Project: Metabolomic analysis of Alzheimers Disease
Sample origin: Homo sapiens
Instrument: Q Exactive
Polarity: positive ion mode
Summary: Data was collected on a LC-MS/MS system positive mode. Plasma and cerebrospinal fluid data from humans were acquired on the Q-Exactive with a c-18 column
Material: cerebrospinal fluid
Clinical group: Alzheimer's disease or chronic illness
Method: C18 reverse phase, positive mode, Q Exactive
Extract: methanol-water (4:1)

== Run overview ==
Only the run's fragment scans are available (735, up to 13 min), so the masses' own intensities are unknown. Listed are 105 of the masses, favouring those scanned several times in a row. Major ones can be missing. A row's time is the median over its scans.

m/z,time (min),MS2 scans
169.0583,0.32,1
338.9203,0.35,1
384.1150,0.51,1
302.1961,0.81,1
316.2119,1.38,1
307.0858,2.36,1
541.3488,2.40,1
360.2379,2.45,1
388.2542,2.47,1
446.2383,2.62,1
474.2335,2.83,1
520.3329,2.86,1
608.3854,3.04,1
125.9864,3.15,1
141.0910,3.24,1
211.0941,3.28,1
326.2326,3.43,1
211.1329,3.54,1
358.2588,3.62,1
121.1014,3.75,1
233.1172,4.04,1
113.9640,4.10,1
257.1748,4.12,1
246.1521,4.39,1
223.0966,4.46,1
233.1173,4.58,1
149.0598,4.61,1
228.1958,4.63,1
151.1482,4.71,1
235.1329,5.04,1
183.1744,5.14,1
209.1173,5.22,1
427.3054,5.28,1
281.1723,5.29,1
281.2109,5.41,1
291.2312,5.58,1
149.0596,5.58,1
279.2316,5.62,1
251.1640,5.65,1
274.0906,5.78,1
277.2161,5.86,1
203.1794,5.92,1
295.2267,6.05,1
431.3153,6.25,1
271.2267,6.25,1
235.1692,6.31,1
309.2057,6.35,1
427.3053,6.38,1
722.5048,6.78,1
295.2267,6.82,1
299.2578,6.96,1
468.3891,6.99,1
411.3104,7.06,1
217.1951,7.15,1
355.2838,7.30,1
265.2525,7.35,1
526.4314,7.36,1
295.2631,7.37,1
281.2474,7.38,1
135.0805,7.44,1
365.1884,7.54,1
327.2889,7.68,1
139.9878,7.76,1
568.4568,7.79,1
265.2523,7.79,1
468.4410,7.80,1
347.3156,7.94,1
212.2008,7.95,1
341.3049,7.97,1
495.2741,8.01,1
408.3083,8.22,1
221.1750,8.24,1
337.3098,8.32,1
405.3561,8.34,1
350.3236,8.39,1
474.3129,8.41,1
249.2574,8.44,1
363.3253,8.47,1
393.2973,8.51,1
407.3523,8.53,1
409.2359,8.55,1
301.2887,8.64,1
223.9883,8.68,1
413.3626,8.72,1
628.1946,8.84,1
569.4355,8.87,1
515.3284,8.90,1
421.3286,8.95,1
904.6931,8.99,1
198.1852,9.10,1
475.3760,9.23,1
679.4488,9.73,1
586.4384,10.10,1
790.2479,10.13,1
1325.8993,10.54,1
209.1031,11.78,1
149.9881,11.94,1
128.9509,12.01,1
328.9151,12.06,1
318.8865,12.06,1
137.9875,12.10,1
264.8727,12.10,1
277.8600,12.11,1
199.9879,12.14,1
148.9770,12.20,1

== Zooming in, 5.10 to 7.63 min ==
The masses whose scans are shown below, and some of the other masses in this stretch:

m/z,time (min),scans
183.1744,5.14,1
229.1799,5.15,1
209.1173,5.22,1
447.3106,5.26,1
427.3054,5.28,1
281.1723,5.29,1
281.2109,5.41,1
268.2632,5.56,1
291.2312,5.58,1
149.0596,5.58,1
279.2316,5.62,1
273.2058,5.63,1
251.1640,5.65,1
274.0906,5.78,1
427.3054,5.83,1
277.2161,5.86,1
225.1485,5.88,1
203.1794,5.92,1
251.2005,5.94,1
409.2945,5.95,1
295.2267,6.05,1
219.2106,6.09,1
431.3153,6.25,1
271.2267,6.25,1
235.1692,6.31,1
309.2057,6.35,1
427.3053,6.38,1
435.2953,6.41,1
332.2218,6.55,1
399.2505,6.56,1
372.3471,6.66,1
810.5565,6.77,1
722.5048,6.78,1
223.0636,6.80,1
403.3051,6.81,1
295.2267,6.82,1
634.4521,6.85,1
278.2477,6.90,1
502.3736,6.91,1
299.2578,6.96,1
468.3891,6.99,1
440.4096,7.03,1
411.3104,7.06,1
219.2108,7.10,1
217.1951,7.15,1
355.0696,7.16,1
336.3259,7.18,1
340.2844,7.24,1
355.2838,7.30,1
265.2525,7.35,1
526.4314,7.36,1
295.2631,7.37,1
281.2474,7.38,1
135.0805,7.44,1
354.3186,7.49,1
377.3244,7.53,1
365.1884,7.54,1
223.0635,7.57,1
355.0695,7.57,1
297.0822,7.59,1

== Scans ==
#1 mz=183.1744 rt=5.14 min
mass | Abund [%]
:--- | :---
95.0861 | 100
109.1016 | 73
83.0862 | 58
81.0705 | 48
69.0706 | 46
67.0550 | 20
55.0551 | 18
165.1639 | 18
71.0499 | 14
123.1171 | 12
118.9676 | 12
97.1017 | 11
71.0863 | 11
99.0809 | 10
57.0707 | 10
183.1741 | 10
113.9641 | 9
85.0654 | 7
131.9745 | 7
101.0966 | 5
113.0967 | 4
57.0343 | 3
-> Likely formula C12H22O ([M+H]+, ion C12H23O+). (p = 0.73).
Peak formulas, by exact mass:
  55.0551 C4H7+
  57.0707 C4H9+
  67.0550 C5H7+
  69.0706 C5H9+
  71.0499 C4H7O+
  71.0863 C5H11+
  81.0705 C6H9+
  83.0862 C6H11+
  85.0654 C5H9O+ (C7H14 lost)
  95.0861 C7H11+ (C5H12O lost)
  97.1017 C7H13+ (C5H10O lost)
  99.0809 C6H11O+ (C6H12 lost)
  101.0966 C6H13O+ (C6H10 lost)
  109.1016 C8H13+ (C4H10O lost)
  113.0967 C7H13O+ (C5H10 lost)
  123.1171 C9H15+ (C3H8O lost)
  165.1639 C12H21+ (H2O lost)
  183.1741 C12H23O+ precursor

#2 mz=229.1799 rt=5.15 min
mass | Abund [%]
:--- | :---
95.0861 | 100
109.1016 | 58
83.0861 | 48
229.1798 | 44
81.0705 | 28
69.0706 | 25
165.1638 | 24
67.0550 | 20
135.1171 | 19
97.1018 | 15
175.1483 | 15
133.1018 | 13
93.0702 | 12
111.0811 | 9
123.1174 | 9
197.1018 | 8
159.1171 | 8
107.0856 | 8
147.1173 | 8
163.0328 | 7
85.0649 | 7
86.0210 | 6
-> Likely formula C13H24O3 ([M+H]+, ion C13H25O3+). (p = 0.88).
Peak formulas, by exact mass:
  67.0550 C5H7+
  69.0706 C5H9+
  81.0705 C6H9+
  83.0861 C6H11+
  85.0649 C5H9O+
  93.0702 C7H9+
  95.0861 C7H11+
  97.1018 C7H13+
  107.0856 C8H11+
  109.1016 C8H13+
  111.0811 C7H11O+
  123.1174 C9H15+
  133.1018 C10H13+
  135.1171 C10H15+
  147.1173 C11H15+
  159.1171 C12H15+
  165.1638 C12H21+ (CH2O2 + H2O lost)
  175.1483 C13H19+ (3 H2O lost)
  229.1798 C13H25O3+ precursor
Ranked candidates for C13H24O3 [M+H]+:
  12-keto tridecanoic acid, CC(=O)CCCCCCCCCCC(=O)O 0.15
  something else 0.85

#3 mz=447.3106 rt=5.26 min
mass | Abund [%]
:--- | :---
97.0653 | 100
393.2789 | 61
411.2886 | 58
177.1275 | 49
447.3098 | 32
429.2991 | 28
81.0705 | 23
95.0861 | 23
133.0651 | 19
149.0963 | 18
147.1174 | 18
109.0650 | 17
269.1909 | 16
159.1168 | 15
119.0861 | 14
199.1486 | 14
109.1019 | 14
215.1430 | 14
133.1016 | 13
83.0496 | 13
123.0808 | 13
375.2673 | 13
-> Likely formula C27H42O5 ([M+H]+, ion C27H43O5+). (p = 0.89). Class: Steroids and steroid derivatives.
Peak formulas, by exact mass:
  81.0705 C6H9+
  83.0496 C5H7O+
  95.0861 C7H11+
  97.0653 C6H9O+
  109.0650 C7H9O+
  109.1019 C8H13+
  119.0861 C9H11+
  123.0808 C8H11O+
  133.0651 C9H9O+
  133.1016 C10H13+
  147.1174 C11H15+
  149.0963 C10H13O+
  159.1168 C12H15+
  177.1275 C12H17O+
  199.1486 C15H19+
  215.1430 C15H19O+
  269.1909 C19H25O+
  393.2789 C27H37O2+ (3 H2O lost)
  447.3098 C27H43O5+ precursor
Ranked candidates for C27H42O5 [M+H]+:
  CC(CCC(O)C(C)C(=O)O)C1CCC2C3C(O)CC4=CC(=O)CCC4(C)C3CCC12C 0.10
  something else 0.90

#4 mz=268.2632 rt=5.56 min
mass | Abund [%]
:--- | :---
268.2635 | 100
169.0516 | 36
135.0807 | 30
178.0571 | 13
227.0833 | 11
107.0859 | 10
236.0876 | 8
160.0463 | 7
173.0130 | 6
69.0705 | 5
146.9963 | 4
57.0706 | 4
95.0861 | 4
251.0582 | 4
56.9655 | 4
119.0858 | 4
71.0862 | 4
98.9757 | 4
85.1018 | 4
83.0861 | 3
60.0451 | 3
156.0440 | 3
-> Fragments with one fitting formula: 95.0861 C7H11+, 85.1018 C6H13+, 83.0861 C6H11+, 71.0862 C5H11+, 69.0705 C5H9+, 60.0451 C2H6NO+, 57.0706 C4H9+. No formula scored well. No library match.

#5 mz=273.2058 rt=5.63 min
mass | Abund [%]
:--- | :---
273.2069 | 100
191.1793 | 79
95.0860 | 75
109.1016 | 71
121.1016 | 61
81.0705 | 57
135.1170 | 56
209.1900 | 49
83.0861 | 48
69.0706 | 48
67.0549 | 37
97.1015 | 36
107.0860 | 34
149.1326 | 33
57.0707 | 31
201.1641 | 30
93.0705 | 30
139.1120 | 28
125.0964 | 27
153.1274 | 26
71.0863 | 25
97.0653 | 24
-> Likely formula C15H28O4 ([M+H]+, ion C15H29O4+). (p = 0.99).
Peak formulas, by exact mass:
  57.0707 C4H9+
  67.0549 C5H7+
  69.0706 C5H9+
  71.0863 C5H11+
  81.0705 C6H9+
  83.0861 C6H11+
  93.0705 C7H9+
  95.0860 C7H11+
  97.0653 C6H9O+
  97.1015 C7H13+
  107.0860 C8H11+
  109.1016 C8H13+
  121.1016 C9H13+
  125.0964 C8H13O+
  135.1170 C10H15+
  139.1120 C9H15O+
  149.1326 C11H17+
  153.1274 C10H17O+
  191.1793 C14H23+
  201.1641 C15H21+
  209.1900 C14H25O+ (CH2O2 + H2O lost)
  273.2069 C15H29O4+ precursor
Ranked candidates for C15H28O4 [M+H]+:
  Pentadecanedioic acid, O=C(O)CCCCCCCCCCCCCC(=O)O 0.46
  something else 0.54

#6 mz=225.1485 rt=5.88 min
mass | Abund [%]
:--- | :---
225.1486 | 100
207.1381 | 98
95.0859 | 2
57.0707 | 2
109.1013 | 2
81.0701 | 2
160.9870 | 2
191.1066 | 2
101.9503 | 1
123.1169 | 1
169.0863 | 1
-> Likely formula C13H20O3 ([M+H]+, ion C13H21O3+). (p = 0.93).
Peak formulas, by exact mass:
  207.1381 C13H19O2+ (H2O lost)
  225.1486 C13H21O3+ precursor

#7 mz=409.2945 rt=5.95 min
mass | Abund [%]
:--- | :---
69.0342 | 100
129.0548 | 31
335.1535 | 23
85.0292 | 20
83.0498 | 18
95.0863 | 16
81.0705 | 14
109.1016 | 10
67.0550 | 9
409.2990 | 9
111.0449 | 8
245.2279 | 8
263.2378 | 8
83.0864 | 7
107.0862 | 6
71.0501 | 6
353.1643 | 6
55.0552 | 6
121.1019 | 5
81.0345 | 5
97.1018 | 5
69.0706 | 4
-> Tentative composition C24H41O5+. Another ion of the same compound would help confirm this. (p = 0.86).
Peak formulas, by exact mass:
  55.0552 C4H7+
  67.0550 C5H7+
  69.0342 C4H5O+
  69.0706 C5H9+
  71.0501 C4H7O+
  81.0345 C5H5O+
  81.0705 C6H9+
  83.0498 C5H7O+
  83.0864 C6H11+
  85.0292 C4H5O2+
  95.0863 C7H11+
  97.1018 C7H13+
  107.0862 C8H11+
  109.1016 C8H13+
  111.0449 C6H7O2+
  121.1019 C9H13+
  129.0548 C6H9O3+
  245.2279 C18H29+
  263.2378 C18H31O+
  409.2990 C24H41O5+ precursor

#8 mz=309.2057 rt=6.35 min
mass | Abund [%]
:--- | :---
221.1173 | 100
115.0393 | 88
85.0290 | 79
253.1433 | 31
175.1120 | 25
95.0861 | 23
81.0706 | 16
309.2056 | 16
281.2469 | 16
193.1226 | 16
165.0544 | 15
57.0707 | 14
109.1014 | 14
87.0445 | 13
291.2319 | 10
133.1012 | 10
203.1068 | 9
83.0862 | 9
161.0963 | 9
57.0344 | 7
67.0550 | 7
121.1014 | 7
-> Composition C18H29O4+; not identified further. (p = 0.97).
Peak formulas, by exact mass:
  57.0344 C3H5O+
  57.0707 C4H9+
  67.0550 C5H7+
  81.0706 C6H9+
  83.0862 C6H11+
  85.0290 C4H5O2+
  87.0445 C4H7O2+
  95.0861 C7H11+
  109.1014 C8H13+
  115.0393 C5H7O3+
  121.1014 C9H13+
  133.1012 C10H13+
  161.0963 C11H13O+
  165.0544 C9H9O3+
  175.1120 C12H15O+
  193.1226 C12H17O2+
  221.1173 C13H17O3+ (C5H12O lost)
  253.1433 C14H21O4+ (C4H8 lost)
  309.2056 C18H29O4+ precursor

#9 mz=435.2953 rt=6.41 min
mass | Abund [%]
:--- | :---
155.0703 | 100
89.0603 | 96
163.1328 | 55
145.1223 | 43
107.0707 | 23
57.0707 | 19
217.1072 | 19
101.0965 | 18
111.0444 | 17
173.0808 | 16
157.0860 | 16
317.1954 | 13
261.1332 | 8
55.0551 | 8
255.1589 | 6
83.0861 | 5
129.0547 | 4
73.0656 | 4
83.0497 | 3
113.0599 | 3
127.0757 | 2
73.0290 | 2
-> [M+H]+ of Bis[2-(2-butoxyethoxy)ethyl] hexandioate (C22H42O8); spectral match. CCCCOCCOCCOC(=O)CCCCC(=O)OCCOCCOCCCC.
Peak formulas, by exact mass:
  55.0551 C4H7+
  57.0707 C4H9+ (*CCCC)
  73.0290 C3H5O2+
  73.0656 C4H9O+ (*OCCCC)
  83.0497 C5H7O+
  83.0861 C6H11+
  89.0603 C4H9O2+
  101.0965 C6H13O+ (*CCOCCCC)
  107.0707 C4H11O3+
  111.0444 C6H7O2+
  113.0599 C6H9O2+
  127.0757 C7H11O2+
  129.0547 C6H9O3+
  145.1223 C8H17O2+ (*CCOCCOCCCC)
  155.0703 C8H11O3+
  157.0860 C8H13O3+
  163.1328 C8H19O3+ (*OCCOCCOCCCC)
  173.0808 C8H13O4+
  217.1072 C10H17O5+

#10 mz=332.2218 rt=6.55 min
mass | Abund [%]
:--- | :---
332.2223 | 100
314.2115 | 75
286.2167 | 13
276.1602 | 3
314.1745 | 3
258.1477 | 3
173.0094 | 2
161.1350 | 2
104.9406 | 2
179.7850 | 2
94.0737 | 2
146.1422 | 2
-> Composition C20H30NO3+; not identified further.

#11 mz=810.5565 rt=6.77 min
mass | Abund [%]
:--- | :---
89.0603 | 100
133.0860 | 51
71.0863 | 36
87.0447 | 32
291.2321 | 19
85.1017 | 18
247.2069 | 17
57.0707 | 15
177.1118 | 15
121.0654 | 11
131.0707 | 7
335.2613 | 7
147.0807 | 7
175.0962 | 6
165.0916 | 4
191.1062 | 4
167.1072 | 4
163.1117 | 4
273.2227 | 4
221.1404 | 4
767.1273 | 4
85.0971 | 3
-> [M+NH4]+ of C41H76O14; a weak lead is CCCCCCCCCc1ccc(OCCOCCOCCOCCOCCOCCOCCOCCOCCOCCOCCOCCOCCO)cc1 or something close to it. (p = 0.52).
Peak formulas, by exact mass:
  57.0707 C4H9+
  71.0863 C5H11+
  85.1017 C6H13+
  87.0447 C4H7O2+
  89.0603 C4H9O2+
  121.0654 C8H9O+
  131.0707 C6H11O3+
  133.0860 C6H13O3+
  147.0807 C10H11O+
  165.0916 C10H13O2+
  167.1072 C10H15O2+
  175.0962 C8H15O4+
  177.1118 C8H17O4+
  247.2069 C17H27O+
  291.2321 C19H31O2+
Ranked candidates for C41H76O14 [M+NH4]+:
  CCCCCCCCCc1ccc(OCCOCCOCCOCCOCCOCCOCCOCCOCCOCCOCCOCCOCCO)cc1 0.23
  CCCCCCC(C)(C)c1ccc(OCCOCCOCCOCCOCCOCCOCCOCCOCCOCCOCCOCCOCCO)cc1 0.05
  CCC(C)CCC(CC)c1ccc(OCCOCCOCCOCCOCCOCCOCCOCCOCCOCCOCCOCCOCCO)cc1 0.05
  CCCCCC(C)(CC)c1ccc(OCCOCCOCCOCCOCCOCCOCCOCCOCCOCCOCCOCCOCCO)cc1 0.03
  something else 0.64

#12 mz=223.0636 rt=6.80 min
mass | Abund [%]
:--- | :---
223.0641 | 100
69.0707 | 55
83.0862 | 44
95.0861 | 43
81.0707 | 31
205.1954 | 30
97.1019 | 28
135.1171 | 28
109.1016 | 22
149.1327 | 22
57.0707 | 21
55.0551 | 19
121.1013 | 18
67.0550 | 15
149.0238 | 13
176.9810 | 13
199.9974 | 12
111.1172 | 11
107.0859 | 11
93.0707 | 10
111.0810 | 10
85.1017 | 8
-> Fragments with one fitting formula: 111.0810 C7H11O+, 107.0859 C8H11+, 97.1019 C7H13+, 95.0861 C7H11+, 93.0707 C7H9+, 85.1017 C6H13+, 83.0862 C6H11+, 81.0707 C6H9+, 69.0707 C5H9+, 67.0550 C5H7+. No formula scored well. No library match.

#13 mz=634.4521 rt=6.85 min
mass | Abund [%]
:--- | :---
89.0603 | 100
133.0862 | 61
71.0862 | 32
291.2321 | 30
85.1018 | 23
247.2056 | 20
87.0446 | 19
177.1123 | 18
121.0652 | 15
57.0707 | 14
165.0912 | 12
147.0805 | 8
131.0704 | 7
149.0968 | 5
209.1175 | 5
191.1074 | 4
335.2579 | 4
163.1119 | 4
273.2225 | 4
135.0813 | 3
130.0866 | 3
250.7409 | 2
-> Nonoxynol-9, C33H60O10, [M+NH4]+, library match (level 2). SMILES CCCCCCCCCc1ccc(OCCOCCOCCOCCOCCOCCOCCOCCOCCO)cc1.
Peak formulas, by exact mass:
  57.0707 C4H9+ (*CCCC)
  71.0862 C5H11+ (*CCCCC)
  85.1018 C6H13+ (*CCCCCC)
  87.0446 C4H7O2+
  89.0603 C4H9O2+ (*CCOCCO)
  121.0652 C8H9O+
  131.0704 C6H11O3+
  133.0862 C6H13O3+ (*CCOCCOCCO)
  135.0813 C9H11O+
  147.0805 C10H11O+
  149.0968 C10H13O+
  163.1119 C11H15O+
  165.0912 C10H13O2+
  177.1123 C8H17O4+ (*CCOCCOCCOCCO)
  191.1074 C12H15O2+
  209.1175 C12H17O3+
  247.2056 C17H27O+ (*CCOc1ccc(CCCCCCCCC)cc1)
  273.2225 C19H29O+
  291.2321 C19H31O2+ (*CCOCCOc1ccc(CCCCCCCCC)cc1)

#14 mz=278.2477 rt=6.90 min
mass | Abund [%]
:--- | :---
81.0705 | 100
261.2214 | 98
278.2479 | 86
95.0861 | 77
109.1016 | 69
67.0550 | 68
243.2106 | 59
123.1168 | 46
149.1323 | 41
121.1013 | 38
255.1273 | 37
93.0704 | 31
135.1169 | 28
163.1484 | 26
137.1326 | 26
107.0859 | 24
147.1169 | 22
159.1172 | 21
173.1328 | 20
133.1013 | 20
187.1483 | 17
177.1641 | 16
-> Composition C18H32NO+; not identified further. (p = 0.96).
Peak formulas, by exact mass:
  67.0550 C5H7+
  81.0705 C6H9+
  93.0704 C7H9+
  95.0861 C7H11+
  107.0859 C8H11+
  109.1016 C8H13+
  121.1013 C9H13+
  123.1168 C9H15+
  133.1013 C10H13+
  135.1169 C10H15+
  137.1326 C10H17+
  147.1169 C11H15+
  149.1323 C11H17+
  163.1484 C12H19+
  177.1641 C13H21+
  243.2106 C18H27+ (H2O + NH3 lost)
  261.2214 C18H29O+ (NH3 lost)
  278.2479 C18H32NO+ precursor

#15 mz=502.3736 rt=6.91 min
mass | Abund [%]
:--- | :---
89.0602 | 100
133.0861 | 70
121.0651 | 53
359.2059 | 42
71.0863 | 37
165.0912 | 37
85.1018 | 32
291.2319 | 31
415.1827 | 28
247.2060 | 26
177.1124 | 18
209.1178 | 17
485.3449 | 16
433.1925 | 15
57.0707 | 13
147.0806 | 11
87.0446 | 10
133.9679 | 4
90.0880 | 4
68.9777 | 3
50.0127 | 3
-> [M+NH4]+ of C27H48O7; a weak lead is CCCCCCCCCc1ccc(OCCOCCOCCOCCOCCOCCO)cc1 or something close to it. (p = 0.52). Class: Phenol ethers.
Peak formulas, by exact mass:
  57.0707 C4H9+
  71.0863 C5H11+
  85.1018 C6H13+
  87.0446 C4H7O2+
  121.0651 C8H9O+
  147.0806 C10H11O+
  165.0912 C10H13O2+
  209.1178 C12H17O3+
  247.2060 C17H27O+
Ranked candidates for C27H48O7 [M+NH4]+:
  CCCCCCCCCc1ccc(OCCOCCOCCOCCOCCOCCO)cc1 0.41
  CCCCCCC(C)(C)c1ccc(OCCOCCOCCOCCOCCOCCO)cc1 0.15
  CCCCCCCCCc1ccccc1OCCOCCOCCOCCOCCOCCO 0.05
  something else 0.39

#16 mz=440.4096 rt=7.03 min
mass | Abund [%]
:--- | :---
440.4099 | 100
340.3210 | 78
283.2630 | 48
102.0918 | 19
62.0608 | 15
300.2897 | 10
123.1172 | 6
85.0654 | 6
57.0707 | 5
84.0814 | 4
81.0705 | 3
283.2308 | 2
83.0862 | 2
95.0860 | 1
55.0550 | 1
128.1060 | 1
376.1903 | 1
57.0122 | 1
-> Likely formula C27H53NO3 ([M+H]+, ion C27H54NO3+).

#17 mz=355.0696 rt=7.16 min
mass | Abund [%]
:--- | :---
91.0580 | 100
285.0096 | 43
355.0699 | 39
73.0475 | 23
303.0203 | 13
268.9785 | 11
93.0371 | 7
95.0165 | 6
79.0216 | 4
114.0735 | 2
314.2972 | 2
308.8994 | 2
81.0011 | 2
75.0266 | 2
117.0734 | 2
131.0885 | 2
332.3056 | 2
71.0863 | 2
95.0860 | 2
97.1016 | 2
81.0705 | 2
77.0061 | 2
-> Likely siloxane background ion. (p = 0.95)

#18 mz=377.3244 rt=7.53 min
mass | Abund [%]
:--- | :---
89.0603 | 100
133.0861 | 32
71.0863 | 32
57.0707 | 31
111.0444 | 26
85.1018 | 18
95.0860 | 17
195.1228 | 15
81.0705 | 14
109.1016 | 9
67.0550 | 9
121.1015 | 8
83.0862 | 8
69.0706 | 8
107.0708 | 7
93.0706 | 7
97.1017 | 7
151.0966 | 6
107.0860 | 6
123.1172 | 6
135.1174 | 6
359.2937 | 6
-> Fragments with one fitting formula: 135.1174 C10H15+, 133.0861 C6H13O3+, 123.1172 C9H15+, 121.1015 C9H13+, 111.0444 C6H7O2+, 109.1016 C8H13+, 107.0860 C8H11+, 107.0708 C4H11O3+, 97.1017 C7H13+, 95.0860 C7H11+, 93.0706 C7H9+, 89.0603 C4H9O2+, 85.1018 C6H13+, 83.0862 C6H11+, 81.0705 C6H9+, 71.0863 C5H11+, 69.0706 C5H9+. Often a marker: 133.0861 (polyethylene glycol unit), 89.0603 (polyethylene glycol unit); isomers are possible. No formula scored well. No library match.

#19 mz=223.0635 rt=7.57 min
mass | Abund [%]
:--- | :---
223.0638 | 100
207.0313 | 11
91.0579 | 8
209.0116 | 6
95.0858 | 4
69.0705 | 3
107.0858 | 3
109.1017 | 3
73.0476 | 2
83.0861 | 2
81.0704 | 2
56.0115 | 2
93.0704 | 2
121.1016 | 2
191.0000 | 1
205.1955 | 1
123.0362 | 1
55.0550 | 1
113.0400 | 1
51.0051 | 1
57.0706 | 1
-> Fragments with one fitting formula: 107.0858 C8H11+, 95.0858 C7H11+, 93.0704 C7H9+, 83.0861 C6H11+, 81.0704 C6H9+, 69.0705 C5H9+, 57.0706 C4H9+. No formula scored well. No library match.

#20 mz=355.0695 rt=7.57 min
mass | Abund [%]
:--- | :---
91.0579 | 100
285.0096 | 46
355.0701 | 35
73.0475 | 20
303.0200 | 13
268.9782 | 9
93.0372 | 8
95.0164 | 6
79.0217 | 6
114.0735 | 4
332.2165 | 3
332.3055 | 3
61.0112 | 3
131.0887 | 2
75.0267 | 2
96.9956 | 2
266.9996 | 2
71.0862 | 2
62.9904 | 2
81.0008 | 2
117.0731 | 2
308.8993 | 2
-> Likely siloxane background ion. (p = 0.95)

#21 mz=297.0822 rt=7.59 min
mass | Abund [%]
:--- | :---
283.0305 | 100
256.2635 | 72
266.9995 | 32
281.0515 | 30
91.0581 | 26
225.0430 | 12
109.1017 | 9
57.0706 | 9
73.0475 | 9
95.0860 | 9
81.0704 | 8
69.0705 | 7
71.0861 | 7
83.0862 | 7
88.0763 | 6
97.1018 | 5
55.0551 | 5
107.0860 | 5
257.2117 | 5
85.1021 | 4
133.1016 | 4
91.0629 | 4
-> Likely iron adduct ion: FeC10H25O4S+. (p = 0.68)

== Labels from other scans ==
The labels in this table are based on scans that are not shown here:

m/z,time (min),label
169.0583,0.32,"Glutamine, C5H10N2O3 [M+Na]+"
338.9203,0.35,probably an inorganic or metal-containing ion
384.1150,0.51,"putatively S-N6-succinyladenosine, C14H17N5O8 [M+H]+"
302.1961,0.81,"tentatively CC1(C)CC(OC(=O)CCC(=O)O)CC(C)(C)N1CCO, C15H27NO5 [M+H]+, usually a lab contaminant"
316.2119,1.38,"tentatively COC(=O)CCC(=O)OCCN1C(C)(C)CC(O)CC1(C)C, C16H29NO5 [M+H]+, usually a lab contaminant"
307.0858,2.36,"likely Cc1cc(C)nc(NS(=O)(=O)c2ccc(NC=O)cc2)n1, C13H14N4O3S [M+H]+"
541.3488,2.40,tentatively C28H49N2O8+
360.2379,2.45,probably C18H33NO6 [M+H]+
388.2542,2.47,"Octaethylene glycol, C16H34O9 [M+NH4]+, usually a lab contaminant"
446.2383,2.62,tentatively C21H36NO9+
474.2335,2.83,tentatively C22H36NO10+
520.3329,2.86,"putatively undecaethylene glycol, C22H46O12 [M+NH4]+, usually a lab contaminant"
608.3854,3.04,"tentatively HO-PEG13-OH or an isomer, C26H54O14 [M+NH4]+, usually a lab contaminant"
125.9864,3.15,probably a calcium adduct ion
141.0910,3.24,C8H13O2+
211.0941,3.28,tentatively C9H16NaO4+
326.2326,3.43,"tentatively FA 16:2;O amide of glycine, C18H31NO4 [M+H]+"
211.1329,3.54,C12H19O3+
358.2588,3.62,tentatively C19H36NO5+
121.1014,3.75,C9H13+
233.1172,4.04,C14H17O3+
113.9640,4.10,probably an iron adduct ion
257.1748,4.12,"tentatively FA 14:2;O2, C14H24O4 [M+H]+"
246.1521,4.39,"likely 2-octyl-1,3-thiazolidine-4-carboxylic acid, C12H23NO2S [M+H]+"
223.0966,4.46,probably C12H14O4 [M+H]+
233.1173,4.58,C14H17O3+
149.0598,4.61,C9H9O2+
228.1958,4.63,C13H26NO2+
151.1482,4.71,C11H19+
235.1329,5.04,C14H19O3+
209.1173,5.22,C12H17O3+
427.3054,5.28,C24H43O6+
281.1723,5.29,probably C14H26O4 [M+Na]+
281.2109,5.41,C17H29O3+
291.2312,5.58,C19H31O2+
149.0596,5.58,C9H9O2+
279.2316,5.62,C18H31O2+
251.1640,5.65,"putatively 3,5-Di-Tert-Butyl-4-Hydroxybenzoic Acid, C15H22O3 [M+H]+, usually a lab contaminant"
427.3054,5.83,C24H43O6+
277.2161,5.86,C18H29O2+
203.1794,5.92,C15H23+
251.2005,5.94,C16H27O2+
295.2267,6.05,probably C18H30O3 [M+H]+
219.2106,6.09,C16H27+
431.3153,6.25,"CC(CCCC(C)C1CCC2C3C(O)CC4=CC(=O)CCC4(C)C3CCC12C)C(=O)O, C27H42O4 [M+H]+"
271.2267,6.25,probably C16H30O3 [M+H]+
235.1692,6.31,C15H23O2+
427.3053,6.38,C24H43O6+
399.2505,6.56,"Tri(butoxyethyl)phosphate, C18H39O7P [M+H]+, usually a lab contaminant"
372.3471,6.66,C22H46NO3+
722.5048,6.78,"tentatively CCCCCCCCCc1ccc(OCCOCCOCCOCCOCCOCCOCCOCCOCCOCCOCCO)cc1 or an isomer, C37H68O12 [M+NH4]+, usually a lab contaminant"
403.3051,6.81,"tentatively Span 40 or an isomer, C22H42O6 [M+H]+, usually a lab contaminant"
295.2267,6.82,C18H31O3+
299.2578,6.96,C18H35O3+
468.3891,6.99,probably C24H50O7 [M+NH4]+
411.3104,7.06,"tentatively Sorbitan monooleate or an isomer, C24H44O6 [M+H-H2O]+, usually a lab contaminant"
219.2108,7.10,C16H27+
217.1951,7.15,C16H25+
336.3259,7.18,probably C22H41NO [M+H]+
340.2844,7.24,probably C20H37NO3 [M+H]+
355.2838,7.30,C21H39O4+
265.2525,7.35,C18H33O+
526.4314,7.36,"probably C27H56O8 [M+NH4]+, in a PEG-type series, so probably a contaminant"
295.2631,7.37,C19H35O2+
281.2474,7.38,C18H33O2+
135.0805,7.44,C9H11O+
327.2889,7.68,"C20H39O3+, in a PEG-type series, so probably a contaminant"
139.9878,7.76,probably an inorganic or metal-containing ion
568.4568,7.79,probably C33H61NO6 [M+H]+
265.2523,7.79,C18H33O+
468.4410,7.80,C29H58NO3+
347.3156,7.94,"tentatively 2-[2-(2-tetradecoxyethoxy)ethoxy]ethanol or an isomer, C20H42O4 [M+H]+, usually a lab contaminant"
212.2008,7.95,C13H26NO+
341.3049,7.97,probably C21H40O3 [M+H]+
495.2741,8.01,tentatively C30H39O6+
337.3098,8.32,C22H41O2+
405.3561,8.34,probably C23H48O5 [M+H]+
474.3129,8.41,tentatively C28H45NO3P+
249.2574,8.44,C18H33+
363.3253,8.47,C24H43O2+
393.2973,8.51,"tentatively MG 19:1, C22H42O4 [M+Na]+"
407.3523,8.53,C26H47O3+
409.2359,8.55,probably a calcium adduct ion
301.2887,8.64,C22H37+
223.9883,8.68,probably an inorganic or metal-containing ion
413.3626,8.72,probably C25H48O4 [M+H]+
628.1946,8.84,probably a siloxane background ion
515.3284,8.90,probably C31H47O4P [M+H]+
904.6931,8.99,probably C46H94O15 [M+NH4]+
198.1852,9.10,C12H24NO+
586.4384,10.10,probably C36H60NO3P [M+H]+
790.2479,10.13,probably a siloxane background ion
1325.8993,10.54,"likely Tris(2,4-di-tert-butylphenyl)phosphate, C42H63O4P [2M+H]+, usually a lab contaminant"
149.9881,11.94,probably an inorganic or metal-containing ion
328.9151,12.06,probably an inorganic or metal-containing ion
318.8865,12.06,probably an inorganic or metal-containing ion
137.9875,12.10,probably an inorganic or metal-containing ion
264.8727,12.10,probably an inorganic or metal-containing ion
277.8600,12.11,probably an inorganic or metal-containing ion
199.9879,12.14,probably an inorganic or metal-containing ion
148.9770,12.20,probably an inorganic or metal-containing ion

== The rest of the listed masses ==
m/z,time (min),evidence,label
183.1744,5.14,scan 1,probably C12H22O [M+H]+
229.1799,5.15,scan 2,probably C13H24O3 [M+H]+
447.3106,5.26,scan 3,probably C27H42O5 [M+H]+
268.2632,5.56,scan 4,no label
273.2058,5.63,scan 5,probably C15H28O4 [M+H]+
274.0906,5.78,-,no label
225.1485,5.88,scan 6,probably C13H20O3 [M+H]+
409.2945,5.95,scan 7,tentatively C24H41O5+
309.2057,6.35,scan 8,C18H29O4+
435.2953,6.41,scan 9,"putatively Bis[2-(2-butoxyethoxy)ethyl] hexandioate, C22H42O8 [M+H]+, usually a lab contaminant"
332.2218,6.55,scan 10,probably C20H30NO3+
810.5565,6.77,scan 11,"tentatively CCCCCCCCCc1ccc(OCCOCCOCCOCCOCCOCCOCCOCCOCCOCCOCCOCCOCCO)cc1 or an isomer, C41H76O14 [M+NH4]+, usually a lab contaminant"
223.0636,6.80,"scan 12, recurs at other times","no label (perhaps background, or a peak's tail)"
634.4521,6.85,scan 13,"putatively Nonoxynol-9, C33H60O10 [M+NH4]+, usually a lab contaminant"
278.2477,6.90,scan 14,C18H32NO+
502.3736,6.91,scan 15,"tentatively CCCCCCCCCc1ccc(OCCOCCOCCOCCOCCOCCO)cc1 or an isomer, C27H48O7 [M+NH4]+, usually a lab contaminant"
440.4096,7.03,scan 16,probably C27H53NO3 [M+H]+
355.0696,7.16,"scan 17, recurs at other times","probably a siloxane background ion (perhaps background, or a peak's tail)"
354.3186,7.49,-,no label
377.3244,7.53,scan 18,no label
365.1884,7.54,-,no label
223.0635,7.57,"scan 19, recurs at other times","no label (perhaps background, or a peak's tail)"
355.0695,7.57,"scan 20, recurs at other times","probably a siloxane background ion (perhaps background, or a peak's tail)"
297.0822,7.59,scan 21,probably an iron adduct ion
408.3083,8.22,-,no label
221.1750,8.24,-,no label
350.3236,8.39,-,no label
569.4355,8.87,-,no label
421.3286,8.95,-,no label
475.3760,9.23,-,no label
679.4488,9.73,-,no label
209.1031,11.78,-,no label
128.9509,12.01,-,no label